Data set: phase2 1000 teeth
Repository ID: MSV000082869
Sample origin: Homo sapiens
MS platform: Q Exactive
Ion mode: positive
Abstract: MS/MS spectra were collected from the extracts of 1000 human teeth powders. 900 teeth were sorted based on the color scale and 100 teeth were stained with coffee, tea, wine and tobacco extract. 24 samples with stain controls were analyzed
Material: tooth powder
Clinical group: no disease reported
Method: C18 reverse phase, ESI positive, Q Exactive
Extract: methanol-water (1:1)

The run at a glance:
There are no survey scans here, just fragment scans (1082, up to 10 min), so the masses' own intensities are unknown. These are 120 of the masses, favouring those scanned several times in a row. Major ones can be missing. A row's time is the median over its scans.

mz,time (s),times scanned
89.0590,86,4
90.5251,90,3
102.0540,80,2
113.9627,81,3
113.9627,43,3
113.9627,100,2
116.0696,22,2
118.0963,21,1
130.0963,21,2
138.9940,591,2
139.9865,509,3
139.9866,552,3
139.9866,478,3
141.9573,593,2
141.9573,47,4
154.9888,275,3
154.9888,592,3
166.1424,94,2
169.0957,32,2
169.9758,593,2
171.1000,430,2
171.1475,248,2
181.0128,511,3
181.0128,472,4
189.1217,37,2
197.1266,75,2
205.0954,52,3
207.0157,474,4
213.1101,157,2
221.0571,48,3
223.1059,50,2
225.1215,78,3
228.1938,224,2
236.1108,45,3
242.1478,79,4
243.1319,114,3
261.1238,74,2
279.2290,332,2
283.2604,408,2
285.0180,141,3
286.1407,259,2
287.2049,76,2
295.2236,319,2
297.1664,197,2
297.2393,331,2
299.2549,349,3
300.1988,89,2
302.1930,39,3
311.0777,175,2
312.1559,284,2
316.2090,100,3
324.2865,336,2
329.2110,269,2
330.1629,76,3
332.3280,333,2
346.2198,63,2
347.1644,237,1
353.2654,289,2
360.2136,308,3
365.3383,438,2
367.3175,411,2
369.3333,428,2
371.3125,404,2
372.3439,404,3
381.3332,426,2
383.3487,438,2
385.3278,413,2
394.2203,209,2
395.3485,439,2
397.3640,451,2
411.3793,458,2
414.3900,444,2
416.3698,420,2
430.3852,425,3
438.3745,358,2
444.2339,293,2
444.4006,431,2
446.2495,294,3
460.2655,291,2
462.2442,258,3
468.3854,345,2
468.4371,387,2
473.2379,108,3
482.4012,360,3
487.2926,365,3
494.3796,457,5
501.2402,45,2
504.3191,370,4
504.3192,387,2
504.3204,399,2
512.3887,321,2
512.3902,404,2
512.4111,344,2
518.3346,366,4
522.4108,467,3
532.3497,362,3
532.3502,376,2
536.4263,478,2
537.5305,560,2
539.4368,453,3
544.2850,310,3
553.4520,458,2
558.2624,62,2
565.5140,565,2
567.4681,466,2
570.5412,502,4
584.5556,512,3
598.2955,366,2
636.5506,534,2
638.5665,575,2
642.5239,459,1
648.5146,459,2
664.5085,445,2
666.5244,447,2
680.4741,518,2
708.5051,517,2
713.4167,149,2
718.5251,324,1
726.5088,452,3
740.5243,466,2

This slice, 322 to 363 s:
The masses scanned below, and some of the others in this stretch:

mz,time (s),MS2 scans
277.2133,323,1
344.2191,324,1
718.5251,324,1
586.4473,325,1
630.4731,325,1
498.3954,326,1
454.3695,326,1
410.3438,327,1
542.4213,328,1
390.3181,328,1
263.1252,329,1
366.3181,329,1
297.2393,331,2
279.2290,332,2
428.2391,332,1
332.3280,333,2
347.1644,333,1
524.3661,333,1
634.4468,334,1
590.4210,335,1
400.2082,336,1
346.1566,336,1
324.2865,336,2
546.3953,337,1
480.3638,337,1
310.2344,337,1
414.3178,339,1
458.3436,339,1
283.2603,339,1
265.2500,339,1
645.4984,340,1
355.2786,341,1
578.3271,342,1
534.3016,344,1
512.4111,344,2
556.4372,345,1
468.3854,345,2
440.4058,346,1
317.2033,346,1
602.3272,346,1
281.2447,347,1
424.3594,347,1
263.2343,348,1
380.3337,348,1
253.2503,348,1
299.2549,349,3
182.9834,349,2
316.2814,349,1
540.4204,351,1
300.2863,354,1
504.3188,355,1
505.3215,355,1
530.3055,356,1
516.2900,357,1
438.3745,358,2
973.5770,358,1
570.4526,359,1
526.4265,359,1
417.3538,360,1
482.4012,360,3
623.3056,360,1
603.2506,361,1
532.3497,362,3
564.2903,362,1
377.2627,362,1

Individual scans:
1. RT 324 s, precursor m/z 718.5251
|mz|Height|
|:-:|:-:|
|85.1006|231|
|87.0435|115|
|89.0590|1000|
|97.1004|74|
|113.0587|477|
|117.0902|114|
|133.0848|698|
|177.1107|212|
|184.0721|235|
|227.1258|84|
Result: [M+NH4]+ of C35H72O13; a weak lead is CCCCCCCCCCCOCCOCCOCCOCCOCCOCCOCCOCCOCCOCCOCCOCCO or something close to it. Likely class: Organooxygen compounds.
Fragment ions:
85.1006: C6H13+
87.0435: C4H7O2+
89.0590: C4H9O2+
97.1004: C7H13+
113.0587: C6H9O2+
117.0902: C6H13O2+
133.0848: C6H13O3+
177.1107: C8H17O4+
227.1258: C12H19O4+

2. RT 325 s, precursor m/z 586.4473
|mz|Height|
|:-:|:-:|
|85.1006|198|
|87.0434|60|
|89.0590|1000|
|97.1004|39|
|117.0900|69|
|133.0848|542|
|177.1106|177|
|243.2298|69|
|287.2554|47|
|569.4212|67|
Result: [M+NH4]+ of C29H60O10; a weak lead is CCCCCCCCCCCOCCOCCOCCOCCOCCOCCOCCOCCOCCO or something close to it.
Fragment ions:
85.1006: C6H13+
87.0434: C4H7O2+
89.0590: C4H9O2+
117.0900: C6H13O2+
133.0848: C6H13O3+
177.1106: C8H17O4+
243.2298: C15H31O2+
287.2554: C17H35O3+
569.4212: C29H61O10+ (NH3 lost)

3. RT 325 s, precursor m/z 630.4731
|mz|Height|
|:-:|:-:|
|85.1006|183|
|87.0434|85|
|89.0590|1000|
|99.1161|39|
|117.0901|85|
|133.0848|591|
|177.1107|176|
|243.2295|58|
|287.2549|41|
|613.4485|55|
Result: [M+NH4]+ of C31H64O11; a weak lead is CCCCCCCCCCCOCCOCCOCCOCCOCCOCCOCCOCCOCCOCCO or something close to it.
Fragment ions:
85.1006: C6H13+
87.0434: C4H7O2+
89.0590: C4H9O2+
117.0901: C6H13O2+
133.0848: C6H13O3+
177.1107: C8H17O4+
243.2295: C15H31O2+
287.2549: C17H35O3+
613.4485: C31H65O11+ (NH3 lost)

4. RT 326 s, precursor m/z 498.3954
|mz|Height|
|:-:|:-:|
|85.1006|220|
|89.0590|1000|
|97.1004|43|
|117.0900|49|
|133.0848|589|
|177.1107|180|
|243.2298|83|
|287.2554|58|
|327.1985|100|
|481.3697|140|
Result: [M+NH4]+ of C25H52O8; a weak lead is CCCCCCCCCCCOCCOCCOCCOCCOCCOCCOCCO or something close to it.
Fragment ions:
85.1006: C6H13+
89.0590: C4H9O2+
97.1004: C7H13+
117.0900: C6H13O2+
133.0848: C6H13O3+
177.1107: C8H17O4+
243.2298: C15H31O2+
327.1985: C14H31O8+ (C11H25N lost)
481.3697: C25H53O8+ (NH3 lost)

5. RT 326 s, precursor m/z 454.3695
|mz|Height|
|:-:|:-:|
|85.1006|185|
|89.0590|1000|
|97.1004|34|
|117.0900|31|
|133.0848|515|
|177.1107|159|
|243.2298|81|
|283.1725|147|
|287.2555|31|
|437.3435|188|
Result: [M+NH4]+ of C23H48O7; a weak lead is CCCCCCCCCCCOCCOCCOCCOCCOCCOCCO or something close to it. Likely class: Organooxygen compounds.
Fragment ions:
85.1006: C6H13+
89.0590: C4H9O2+
133.0848: C6H13O3+
177.1107: C8H17O4+
243.2298: C15H31O2+
283.1725: C12H27O7+ (C11H25N lost)
437.3435: C23H49O7+ (NH3 lost)

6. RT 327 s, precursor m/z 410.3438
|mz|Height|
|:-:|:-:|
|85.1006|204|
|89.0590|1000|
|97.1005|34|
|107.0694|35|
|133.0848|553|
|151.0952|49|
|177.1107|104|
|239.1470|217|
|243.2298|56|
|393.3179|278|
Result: [M+NH4]+ of C21H44O6; a weak lead is 2-[2-[2-[2-(2-undecoxyethoxy)ethoxy]ethoxy]ethoxy]ethanol, CCCCCCCCCCCOCCOCCOCCOCCOCCO or something close to it.
Fragment ions:
85.1006: C6H13+
151.0952: C6H15O4+
239.1470: C10H23O6+ (C11H25N lost)
393.3179: C21H45O6+ (NH3 lost)

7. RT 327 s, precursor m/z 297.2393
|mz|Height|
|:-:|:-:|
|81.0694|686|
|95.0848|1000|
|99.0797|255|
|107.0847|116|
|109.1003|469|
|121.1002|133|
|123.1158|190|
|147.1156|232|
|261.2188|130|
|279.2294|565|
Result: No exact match. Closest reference: FA 18:2 ([M+H-H2O]+ 263.2369), shifted by +34.0055 (+H2O2). Ion formula C18H33O3+. Most simply two hydroxyls across a double bond, position undetermined. Treat the relationship as a lead only.
Fragment ions:
81.0694: C6H9+
95.0848: C7H11+
99.0797: C6H11O+ (C12H22O2 lost)
107.0847: C8H11+ (C10H22O3 lost)
109.1003: C8H13+ (C10H20O3 lost)
121.1002: C9H13+ (C9H20O3 lost)
123.1158: C9H15+ (C9H18O3 lost)
147.1156: C11H15+
279.2294: C18H31O2+ (H2O lost)

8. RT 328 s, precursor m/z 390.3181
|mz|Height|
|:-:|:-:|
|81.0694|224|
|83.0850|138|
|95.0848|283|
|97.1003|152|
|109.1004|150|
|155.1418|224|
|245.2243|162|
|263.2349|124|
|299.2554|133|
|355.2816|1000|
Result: Likely the lipid MG 18:1;O (C21H40O5, [M+NH4]+).
Fragment ions:
81.0694: C6H9+
83.0850: C6H11+
95.0848: C7H11+
97.1003: C7H13+
109.1004: C8H13+
155.1418: C10H19O+
245.2243: C18H29+
263.2349: C18H31O+
299.2554: C18H35O3+ (C3H9NO2 lost)
355.2816: C21H39O4+ (H2O + NH3 lost)

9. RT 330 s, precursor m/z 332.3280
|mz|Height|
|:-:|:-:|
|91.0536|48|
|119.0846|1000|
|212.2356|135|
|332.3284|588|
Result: The ion is C23H42N+.
Fragment ions:
91.0536: C7H7+
119.0846: C9H11+
212.2356: C14H30N+ (C9H12 lost)
332.3284: C23H42N+ (precursor)

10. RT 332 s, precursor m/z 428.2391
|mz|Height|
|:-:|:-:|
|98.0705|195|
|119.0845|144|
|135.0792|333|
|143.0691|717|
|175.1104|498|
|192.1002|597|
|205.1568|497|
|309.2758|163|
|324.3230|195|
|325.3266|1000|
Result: Likely formula C25H33NO5 ([M+H]+, ion C25H34NO5+).
Fragment ions:
119.0845: C9H11+
135.0792: C9H11O+
143.0691: C7H11O3+
175.1104: C12H15O+
192.1002: C11H14NO2+
205.1568: C14H21O+

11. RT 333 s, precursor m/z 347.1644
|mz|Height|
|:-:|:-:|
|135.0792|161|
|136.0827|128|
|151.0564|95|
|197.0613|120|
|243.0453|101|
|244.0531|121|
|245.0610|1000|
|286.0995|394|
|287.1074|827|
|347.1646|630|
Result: Fragments with one fitting formula: 135.0792 C9H11O+. Tentative formulas, best first: C20H27O3S+, score 0.38; C14H28NaO8+, score 0.10. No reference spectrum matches.

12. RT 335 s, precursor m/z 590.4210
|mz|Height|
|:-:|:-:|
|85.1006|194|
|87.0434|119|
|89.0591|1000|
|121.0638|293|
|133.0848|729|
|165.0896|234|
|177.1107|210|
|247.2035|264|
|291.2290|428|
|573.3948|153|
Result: [M+NH4]+ of C31H56O9; a weak lead is CCCCCCCCCc1ccc(OCCOCCOCCOCCOCCOCCOCCOCCO)cc1 or something close to it.
Fragment ions:
85.1006: C6H13+
87.0434: C4H7O2+
121.0638: C8H9O+
165.0896: C10H13O2+
247.2035: C17H27O+
291.2290: C19H31O2+
573.3948: C31H57O9+ (NH3 lost)
Possible structures for C31H56O9 [M+NH4]+ (probability):
CCCCCCCCCc1ccc(OCCOCCOCCOCCOCCOCCOCCOCCO)cc1, p=30%
CCCCCCC(C)(C)c1ccc(OCCOCCOCCOCCOCCOCCOCCOCCO)cc1, p=20%
none of these, p=50%

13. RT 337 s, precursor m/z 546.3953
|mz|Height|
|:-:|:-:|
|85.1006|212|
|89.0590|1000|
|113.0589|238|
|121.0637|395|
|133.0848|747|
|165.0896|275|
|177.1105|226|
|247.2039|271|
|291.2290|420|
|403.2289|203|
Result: [M+NH4]+ of C29H52O8; a weak lead is CCCCCCCCCc1ccc(OCCOCCOCCOCCOCCOCCOCCO)cc1 or something close to it.
Fragment ions:
85.1006: C6H13+
113.0589: C6H9O2+
121.0637: C8H9O+
165.0896: C10H13O2+
247.2039: C17H27O+
291.2290: C19H31O2+
403.2289: C20H35O8+ (C9H21N lost)
Possible structures for C29H52O8 [M+NH4]+ (probability):
CCCCCCCCCc1ccc(OCCOCCOCCOCCOCCOCCOCCO)cc1, p=22%
CCCCCCC(C)(C)c1ccc(OCCOCCOCCOCCOCCOCCOCCO)cc1, p=18%
none of these, p=60%

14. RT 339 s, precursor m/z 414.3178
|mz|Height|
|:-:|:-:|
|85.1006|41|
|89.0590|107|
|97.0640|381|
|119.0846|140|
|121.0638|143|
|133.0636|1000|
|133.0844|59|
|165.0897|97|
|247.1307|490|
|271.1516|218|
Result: Likely formula C23H40O5 ([M+NH4]+, ion C23H44NO5+).
Fragment ions:
85.1006: C6H13+
97.0640: C6H9O+
119.0846: C9H11+
121.0638: C8H9O+
133.0636: C9H9O+
165.0897: C10H13O2+
271.1516: C14H23O5+ (C9H21N lost)
Possible structures for C23H40O5 [M+NH4]+ (probability):
nonoxynol 4, CCCCCCCCCc1ccc(OCCOCCOCCOCCO)cc1, p=28%
CCCCCCC(C)(C)c1ccc(OCCOCCOCCOCCO)cc1, p=24%
none of these, p=48%

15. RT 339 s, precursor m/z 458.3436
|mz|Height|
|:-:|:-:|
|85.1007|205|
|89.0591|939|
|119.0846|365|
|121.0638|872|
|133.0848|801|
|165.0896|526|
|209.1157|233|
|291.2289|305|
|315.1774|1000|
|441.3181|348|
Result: Likely formula C25H44O6 ([M+NH4]+, ion C25H48NO6+).
Fragment ions:
85.1007: C6H13+
119.0846: C9H11+
121.0638: C8H9O+
165.0896: C10H13O2+
209.1157: C12H17O3+
315.1774: C16H27O6+ (C9H21N lost)
441.3181: C25H45O6+ (NH3 lost)
Possible structures for C25H44O6 [M+NH4]+ (probability):
CCCCCCC(C)(C)c1ccc(OCCOCCOCCOCCOCCO)cc1, p=28%
CCCCCCCCCc1ccc(OCCOCCOCCOCCOCCO)cc1, p=14%
none of these, p=58%

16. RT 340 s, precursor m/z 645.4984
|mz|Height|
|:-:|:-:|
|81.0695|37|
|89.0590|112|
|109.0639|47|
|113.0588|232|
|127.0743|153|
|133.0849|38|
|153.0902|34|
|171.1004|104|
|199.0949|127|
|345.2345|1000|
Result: Fragments with one fitting formula: 171.1004 C9H15O3+, 127.0743 C7H11O2+, 113.0588 C6H9O2+, 89.0590 C4H9O2+. Tentative formulas, best first: C35H69N2O8+, score 0.44. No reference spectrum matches.

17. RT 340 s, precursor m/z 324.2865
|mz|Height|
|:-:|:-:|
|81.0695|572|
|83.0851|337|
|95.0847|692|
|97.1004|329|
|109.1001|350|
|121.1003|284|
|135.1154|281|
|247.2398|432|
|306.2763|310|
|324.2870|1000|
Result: Likely formula C20H37NO2 ([M+H]+, ion C20H38NO2+).
Fragment ions:
81.0695: C6H9+
83.0851: C6H11+
95.0847: C7H11+
97.1004: C7H13+
109.1001: C8H13+
121.1003: C9H13+
135.1154: C10H15+ (C10H23NO2 lost)
247.2398: C18H31+ (C2H7NO2 lost)
306.2763: C20H36NO+ (H2O lost)
324.2870: C20H38NO2+ (precursor)

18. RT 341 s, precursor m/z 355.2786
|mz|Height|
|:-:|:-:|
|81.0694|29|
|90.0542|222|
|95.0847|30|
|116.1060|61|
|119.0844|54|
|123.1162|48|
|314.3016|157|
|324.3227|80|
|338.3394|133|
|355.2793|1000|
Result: The ion is C19H40NaO4+. Another ion of the same compound would help confirm this.

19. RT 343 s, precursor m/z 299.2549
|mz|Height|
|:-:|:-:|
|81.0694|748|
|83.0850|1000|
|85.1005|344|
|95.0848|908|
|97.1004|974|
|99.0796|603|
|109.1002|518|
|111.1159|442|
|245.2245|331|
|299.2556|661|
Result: The ion is C18H35O3+.
Fragment ions:
81.0694: C6H9+
83.0850: C6H11+
85.1005: C6H13+
95.0848: C7H11+
97.1004: C7H13+
99.0796: C6H11O+
109.1002: C8H13+ (C10H22O3 lost)
111.1159: C8H15+ (C10H20O3 lost)
245.2245: C18H29+ (3 H2O lost)
299.2556: C18H35O3+ (precursor)

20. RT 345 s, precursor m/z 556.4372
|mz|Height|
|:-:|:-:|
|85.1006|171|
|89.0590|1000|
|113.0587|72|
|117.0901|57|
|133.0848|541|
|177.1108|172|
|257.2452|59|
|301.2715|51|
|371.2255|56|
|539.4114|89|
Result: [M+NH4]+ of C28H58O9; a weak lead is Octaethylene glycol monododecyl ether, CCCCCCCCCCCCOCCOCCOCCOCCOCCOCCOCCOCCO or something close to it. Likely class: Organooxygen compounds.
Fragment ions:
85.1006: C6H13+
89.0590: C4H9O2+
113.0587: C6H9O2+
117.0901: C6H13O2+
133.0848: C6H13O3+
177.1108: C8H17O4+
257.2452: C16H33O2+
301.2715: C18H37O3+
371.2255: C16H35O9+ (C12H27N lost)
539.4114: C28H59O9+ (NH3 lost)

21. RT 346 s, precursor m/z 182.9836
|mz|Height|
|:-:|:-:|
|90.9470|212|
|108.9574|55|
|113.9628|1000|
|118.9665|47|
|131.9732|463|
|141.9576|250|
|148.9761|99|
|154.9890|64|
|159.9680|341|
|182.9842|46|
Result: Reads as inorganic or metal-containing ion.

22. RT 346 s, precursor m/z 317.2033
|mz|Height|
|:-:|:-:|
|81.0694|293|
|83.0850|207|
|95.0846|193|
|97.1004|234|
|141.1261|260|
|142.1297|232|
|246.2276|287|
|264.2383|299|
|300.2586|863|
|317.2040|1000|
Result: Fragments with one fitting formula: 97.1004 C7H13+, 95.0846 C7H11+, 83.0850 C6H11+, 81.0694 C6H9+. No confident formula. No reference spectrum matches.

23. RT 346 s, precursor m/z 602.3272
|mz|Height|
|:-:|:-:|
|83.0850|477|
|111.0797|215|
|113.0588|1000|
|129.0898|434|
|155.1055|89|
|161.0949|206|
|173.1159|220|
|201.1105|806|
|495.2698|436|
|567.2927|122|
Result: Ion formula probably C33H48NO9+.
Fragment ions:
83.0850: C6H11+
111.0797: C7H11O+
113.0588: C6H9O2+
129.0898: C7H13O2+
155.1055: C9H15O2+
161.0949: C11H13O+
173.1159: C9H17O3+
201.1105: C10H17O4+
495.2698: C30H39O6+ (C3H9NO3 lost)
567.2927: C33H43O8+ (H2O + NH3 lost)

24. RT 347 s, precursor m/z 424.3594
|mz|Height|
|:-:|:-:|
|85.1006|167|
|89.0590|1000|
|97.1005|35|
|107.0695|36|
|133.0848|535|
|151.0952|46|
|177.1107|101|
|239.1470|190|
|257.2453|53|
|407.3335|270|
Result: [M+NH4]+ of C22H46O6; probably Laureth-5, CCCCCCCCCCCCOCCOCCOCCOCCOCCO or a near isomer. Likely class: Organooxygen compounds.
Fragment ions:
85.1006: C6H13+
151.0952: C6H15O4+
239.1470: C10H23O6+ (C12H27N lost)
407.3335: C22H47O6+ (NH3 lost)

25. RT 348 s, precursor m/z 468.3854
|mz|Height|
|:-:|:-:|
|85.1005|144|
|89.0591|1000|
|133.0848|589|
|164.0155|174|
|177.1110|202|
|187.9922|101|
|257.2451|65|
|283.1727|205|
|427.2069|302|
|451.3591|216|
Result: Likely formula C24H50O7 ([M+NH4]+, ion C24H54NO7+).
Fragment ions:
85.1005: C6H13+
257.2451: C16H33O2+
283.1727: C12H27O7+ (C12H27N lost)
451.3591: C24H51O7+ (NH3 lost)
Possible structures for C24H50O7 [M+NH4]+ (probability):
Hexaethylene glycol monododecyl ether, CCCCCCCCCCCCOCCOCCOCCOCCOCCOCCO, p=38%
CCCCCCCCCCC(C)OCCOCCOCCOCCOCCOCCO (in silico), p=5%
none of these, p=57%

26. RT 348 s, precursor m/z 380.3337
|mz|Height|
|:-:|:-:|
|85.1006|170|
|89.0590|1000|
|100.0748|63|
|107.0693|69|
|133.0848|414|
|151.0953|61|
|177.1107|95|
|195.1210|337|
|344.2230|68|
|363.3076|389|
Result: [M+NH4]+ of C20H42O5; probably 3,6,9,12-Tetraoxatetracosan-1-ol, CCCCCCCCCCCCOCCOCCOCCOCCO or a near isomer. Likely class: Organooxygen compounds.
Fragment ions:
85.1006: C6H13+
107.0693: C4H11O3+
151.0953: C6H15O4+
195.1210: C8H19O5+ (C12H27N lost)
363.3076: C20H43O5+ (NH3 lost)

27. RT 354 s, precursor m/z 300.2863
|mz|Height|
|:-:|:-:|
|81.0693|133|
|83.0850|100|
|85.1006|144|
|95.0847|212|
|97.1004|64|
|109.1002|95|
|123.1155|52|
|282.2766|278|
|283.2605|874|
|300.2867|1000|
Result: [M+H]+ of C18H37NO2; probably Palmitoylethanolamide, CCCCCCCCCCCCCCCC(=O)NCCO or a near isomer.
Fragment ions:
81.0693: C6H9+
83.0850: C6H11+
85.1006: C6H13+
95.0847: C7H11+
97.1004: C7H13+
109.1002: C8H13+
123.1155: C9H15+
282.2766: C18H36NO+ (H2O lost)
283.2605: C18H35O2+ (NH3 lost)
300.2867: C18H38NO2+ (precursor)

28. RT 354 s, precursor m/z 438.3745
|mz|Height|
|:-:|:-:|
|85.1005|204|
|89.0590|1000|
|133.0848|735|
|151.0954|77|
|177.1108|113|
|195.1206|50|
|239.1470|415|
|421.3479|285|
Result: Likely formula C23H48O6 ([M+NH4]+, ion C23H52NO6+).
Fragment ions:
85.1005: C6H13+
151.0954: C6H15O4+
195.1206: C8H19O5+
239.1470: C10H23O6+ (C13H29N lost)
421.3479: C23H49O6+ (NH3 lost)

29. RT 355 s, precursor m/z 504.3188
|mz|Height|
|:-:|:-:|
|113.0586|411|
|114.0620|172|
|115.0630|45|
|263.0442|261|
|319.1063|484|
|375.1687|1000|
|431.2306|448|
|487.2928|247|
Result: Tentatively CC(C)(C)c1cc2c(c(C(C)(C)C)c1)OP(=O)(O)Oc1c(cc(C(C)(C)C)cc1C(C)(C)C)C2 (C29H43O4P, [M+NH4]+).
Fragment ions:
263.0442: C13H12O4P+
319.1063: C17H20O4P+ (C12H27N lost)
375.1687: C21H28O4P+ (C8H19N lost)
431.2306: C25H36O4P+ (C4H11N lost)
487.2928: C29H44O4P+ (NH3 lost)
Possible structures for C29H43O4P [M+NH4]+ (probability):
CC(C)(C)c1cc2c(c(C(C)(C)C)c1)OP(=O)(O)Oc1c(cc(C(C)(C)C)cc1C(C)(C)C)C2, p=61%
none of these, p=39%

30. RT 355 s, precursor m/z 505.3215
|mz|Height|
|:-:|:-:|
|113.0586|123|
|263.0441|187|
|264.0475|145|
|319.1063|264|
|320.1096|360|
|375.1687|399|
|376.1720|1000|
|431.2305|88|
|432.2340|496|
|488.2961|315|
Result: Ion formula probably C29H47NO4P+. What was isolated is the M+1 isotope of that ion.

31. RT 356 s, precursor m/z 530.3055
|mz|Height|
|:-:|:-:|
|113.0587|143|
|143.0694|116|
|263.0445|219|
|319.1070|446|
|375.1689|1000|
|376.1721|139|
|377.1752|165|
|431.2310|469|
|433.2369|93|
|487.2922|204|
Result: Ion formula probably C30H44NO7+. Another ion of the same compound would help confirm this.

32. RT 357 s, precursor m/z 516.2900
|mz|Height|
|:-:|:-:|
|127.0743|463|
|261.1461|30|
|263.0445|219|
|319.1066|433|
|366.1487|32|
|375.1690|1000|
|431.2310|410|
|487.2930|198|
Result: Ion formula probably C29H42NO7+. This scan alone may not settle the call.

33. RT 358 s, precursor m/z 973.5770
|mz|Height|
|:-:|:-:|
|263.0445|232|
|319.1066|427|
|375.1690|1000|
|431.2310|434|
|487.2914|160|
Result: Elutes with scan 29, and the two masses fit one molecule, C29H43O4P, as [M+NH4]+ there and [2M+H]+ here. The ion is then C58H87O8P2+.
Fragment ions:
263.0445: C13H12O4P+
319.1066: C17H20O4P+
375.1690: C21H28O4P+
431.2310: C25H36O4P+

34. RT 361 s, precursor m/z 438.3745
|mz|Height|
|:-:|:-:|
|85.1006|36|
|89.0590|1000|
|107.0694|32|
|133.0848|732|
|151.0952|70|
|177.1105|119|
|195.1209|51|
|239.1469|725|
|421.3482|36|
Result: Likely formula C23H48O6 ([M+NH4]+, ion C23H52NO6+). Likely class: Organooxygen compounds.
Fragment ions:
151.0952: C6H15O4+
195.1209: C8H19O5+
239.1469: C10H23O6+ (C13H29N lost)
Possible structures for C23H48O6 [M+NH4]+ (probability):
2-[2-[2-[2-(2-tridecoxyethoxy)ethoxy]ethoxy]ethoxy]ethanol, CCCCCCCCCCCCCOCCOCCOCCOCCOCCO, p=20%
CCCCCCCCCCCC(C)OCCOCCOCCOCCOCCO (in silico), p=11%
none of these, p=69%

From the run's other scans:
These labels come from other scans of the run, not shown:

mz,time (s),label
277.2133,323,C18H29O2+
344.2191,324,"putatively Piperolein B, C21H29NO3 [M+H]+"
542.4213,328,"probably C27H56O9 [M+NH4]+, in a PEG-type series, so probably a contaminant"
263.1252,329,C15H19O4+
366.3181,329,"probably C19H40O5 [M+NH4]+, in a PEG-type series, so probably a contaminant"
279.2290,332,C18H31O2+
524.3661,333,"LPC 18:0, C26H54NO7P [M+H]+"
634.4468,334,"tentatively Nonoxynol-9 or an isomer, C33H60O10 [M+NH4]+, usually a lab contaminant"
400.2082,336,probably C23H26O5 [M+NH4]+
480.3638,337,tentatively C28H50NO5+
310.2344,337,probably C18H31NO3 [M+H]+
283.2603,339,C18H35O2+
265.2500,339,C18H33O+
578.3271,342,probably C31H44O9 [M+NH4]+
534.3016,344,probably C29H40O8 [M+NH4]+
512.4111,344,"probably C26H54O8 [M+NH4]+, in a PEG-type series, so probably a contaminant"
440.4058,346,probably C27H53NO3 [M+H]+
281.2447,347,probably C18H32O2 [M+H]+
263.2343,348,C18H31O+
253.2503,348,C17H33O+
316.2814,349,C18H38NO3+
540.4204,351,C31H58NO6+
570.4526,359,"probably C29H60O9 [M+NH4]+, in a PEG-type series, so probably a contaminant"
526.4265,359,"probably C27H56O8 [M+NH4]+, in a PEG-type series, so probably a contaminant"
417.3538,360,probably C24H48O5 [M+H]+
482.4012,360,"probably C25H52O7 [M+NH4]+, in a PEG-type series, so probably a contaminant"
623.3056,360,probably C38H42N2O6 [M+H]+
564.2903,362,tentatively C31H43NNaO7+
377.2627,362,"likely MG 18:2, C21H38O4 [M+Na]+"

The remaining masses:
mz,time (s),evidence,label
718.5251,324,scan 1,"tentatively CCCCCCCCCCCOCCOCCOCCOCCOCCOCCOCCOCCOCCOCCOCCOCCO or an isomer, C35H72O13 [M+NH4]+, usually a lab contaminant"
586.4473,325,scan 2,"tentatively CCCCCCCCCCCOCCOCCOCCOCCOCCOCCOCCOCCOCCO or an isomer, C29H60O10 [M+NH4]+, usually a lab contaminant"
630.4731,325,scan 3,"tentatively CCCCCCCCCCCOCCOCCOCCOCCOCCOCCOCCOCCOCCOCCO or an isomer, C31H64O11 [M+NH4]+, usually a lab contaminant"
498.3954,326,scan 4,"tentatively CCCCCCCCCCCOCCOCCOCCOCCOCCOCCOCCO or an isomer, C25H52O8 [M+NH4]+, usually a lab contaminant"
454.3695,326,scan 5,"tentatively CCCCCCCCCCCOCCOCCOCCOCCOCCOCCO or an isomer, C23H48O7 [M+NH4]+, usually a lab contaminant"
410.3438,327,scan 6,"tentatively 2-[2-[2-[2-(2-undecoxyethoxy)ethoxy]ethoxy]ethoxy]ethanol or an isomer, C21H44O6 [M+NH4]+, usually a lab contaminant"
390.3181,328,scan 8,"likely MG 18:1;O, C21H40O5 [M+NH4]+"
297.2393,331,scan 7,C18H33O3+
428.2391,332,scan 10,probably C25H33NO5 [M+H]+
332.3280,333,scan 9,C23H42N+
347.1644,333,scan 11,no label
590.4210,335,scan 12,"tentatively CCCCCCCCCc1ccc(OCCOCCOCCOCCOCCOCCOCCOCCO)cc1 or an isomer, C31H56O9 [M+NH4]+, usually a lab contaminant"
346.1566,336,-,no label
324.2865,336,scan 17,probably C20H37NO2 [M+H]+
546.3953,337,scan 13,"tentatively CCCCCCCCCc1ccc(OCCOCCOCCOCCOCCOCCOCCO)cc1 or an isomer, C29H52O8 [M+NH4]+, usually a lab contaminant"
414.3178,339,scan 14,probably C23H40O5 [M+NH4]+
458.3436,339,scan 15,probably C25H44O6 [M+NH4]+
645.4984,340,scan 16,no label
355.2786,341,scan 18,probably C19H40NaO4+
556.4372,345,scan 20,"tentatively Octaethylene glycol monododecyl ether or an isomer, C28H58O9 [M+NH4]+, usually a lab contaminant"
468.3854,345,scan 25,"probably C24H50O7 [M+NH4]+, in a PEG-type series, so probably a contaminant"
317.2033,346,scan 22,no label
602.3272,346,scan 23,tentatively C33H48NO9+
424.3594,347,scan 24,"likely Laureth-5 or an isomer, C22H46O6 [M+NH4]+, usually a lab contaminant"
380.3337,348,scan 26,"likely 3,6,9,12-Tetraoxatetracosan-1-ol or an isomer, C20H42O5 [M+NH4]+, usually a lab contaminant"
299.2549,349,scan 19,C18H35O3+
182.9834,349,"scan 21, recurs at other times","probably an inorganic or metal-containing ion (perhaps background, or a peak's tail)"
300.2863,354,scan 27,"likely Palmitoylethanolamide or an isomer, C18H37NO2 [M+H]+"
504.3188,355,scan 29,"tentatively CC(C)(C)c1cc2c(c(C(C)(C)C)c1)OP(=O)(O)Oc1c(cc(C(C)(C)C)cc1C(C)(C)C)C2, C29H43O4P [M+NH4]+, usually a lab contaminant"
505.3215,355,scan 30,perhaps an isotope peak of C29H47NO4P+
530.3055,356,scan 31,tentatively C30H44NO7+
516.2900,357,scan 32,tentatively C29H42NO7+
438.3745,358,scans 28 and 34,"probably C23H48O6 [M+NH4]+, in a PEG-type series, so probably a contaminant"
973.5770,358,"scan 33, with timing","probably [2M+H]+ of the molecule that gives 504.3188 (C29H43O4P), usually a lab contaminant"
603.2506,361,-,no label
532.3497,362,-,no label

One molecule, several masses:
- At 355 s, 2 masses probably come from one molecule, tentatively CC(C)(C)c1cc2c(c(C(C)(C)C)c1)OP(=O)(O)Oc1c(cc(C(C)(C)C)cc1C(C)(C)C)C2 (C29H43O4P), usually a lab contaminant: 504.3188 [M+NH4]+ and 973.5770 [2M+H]+.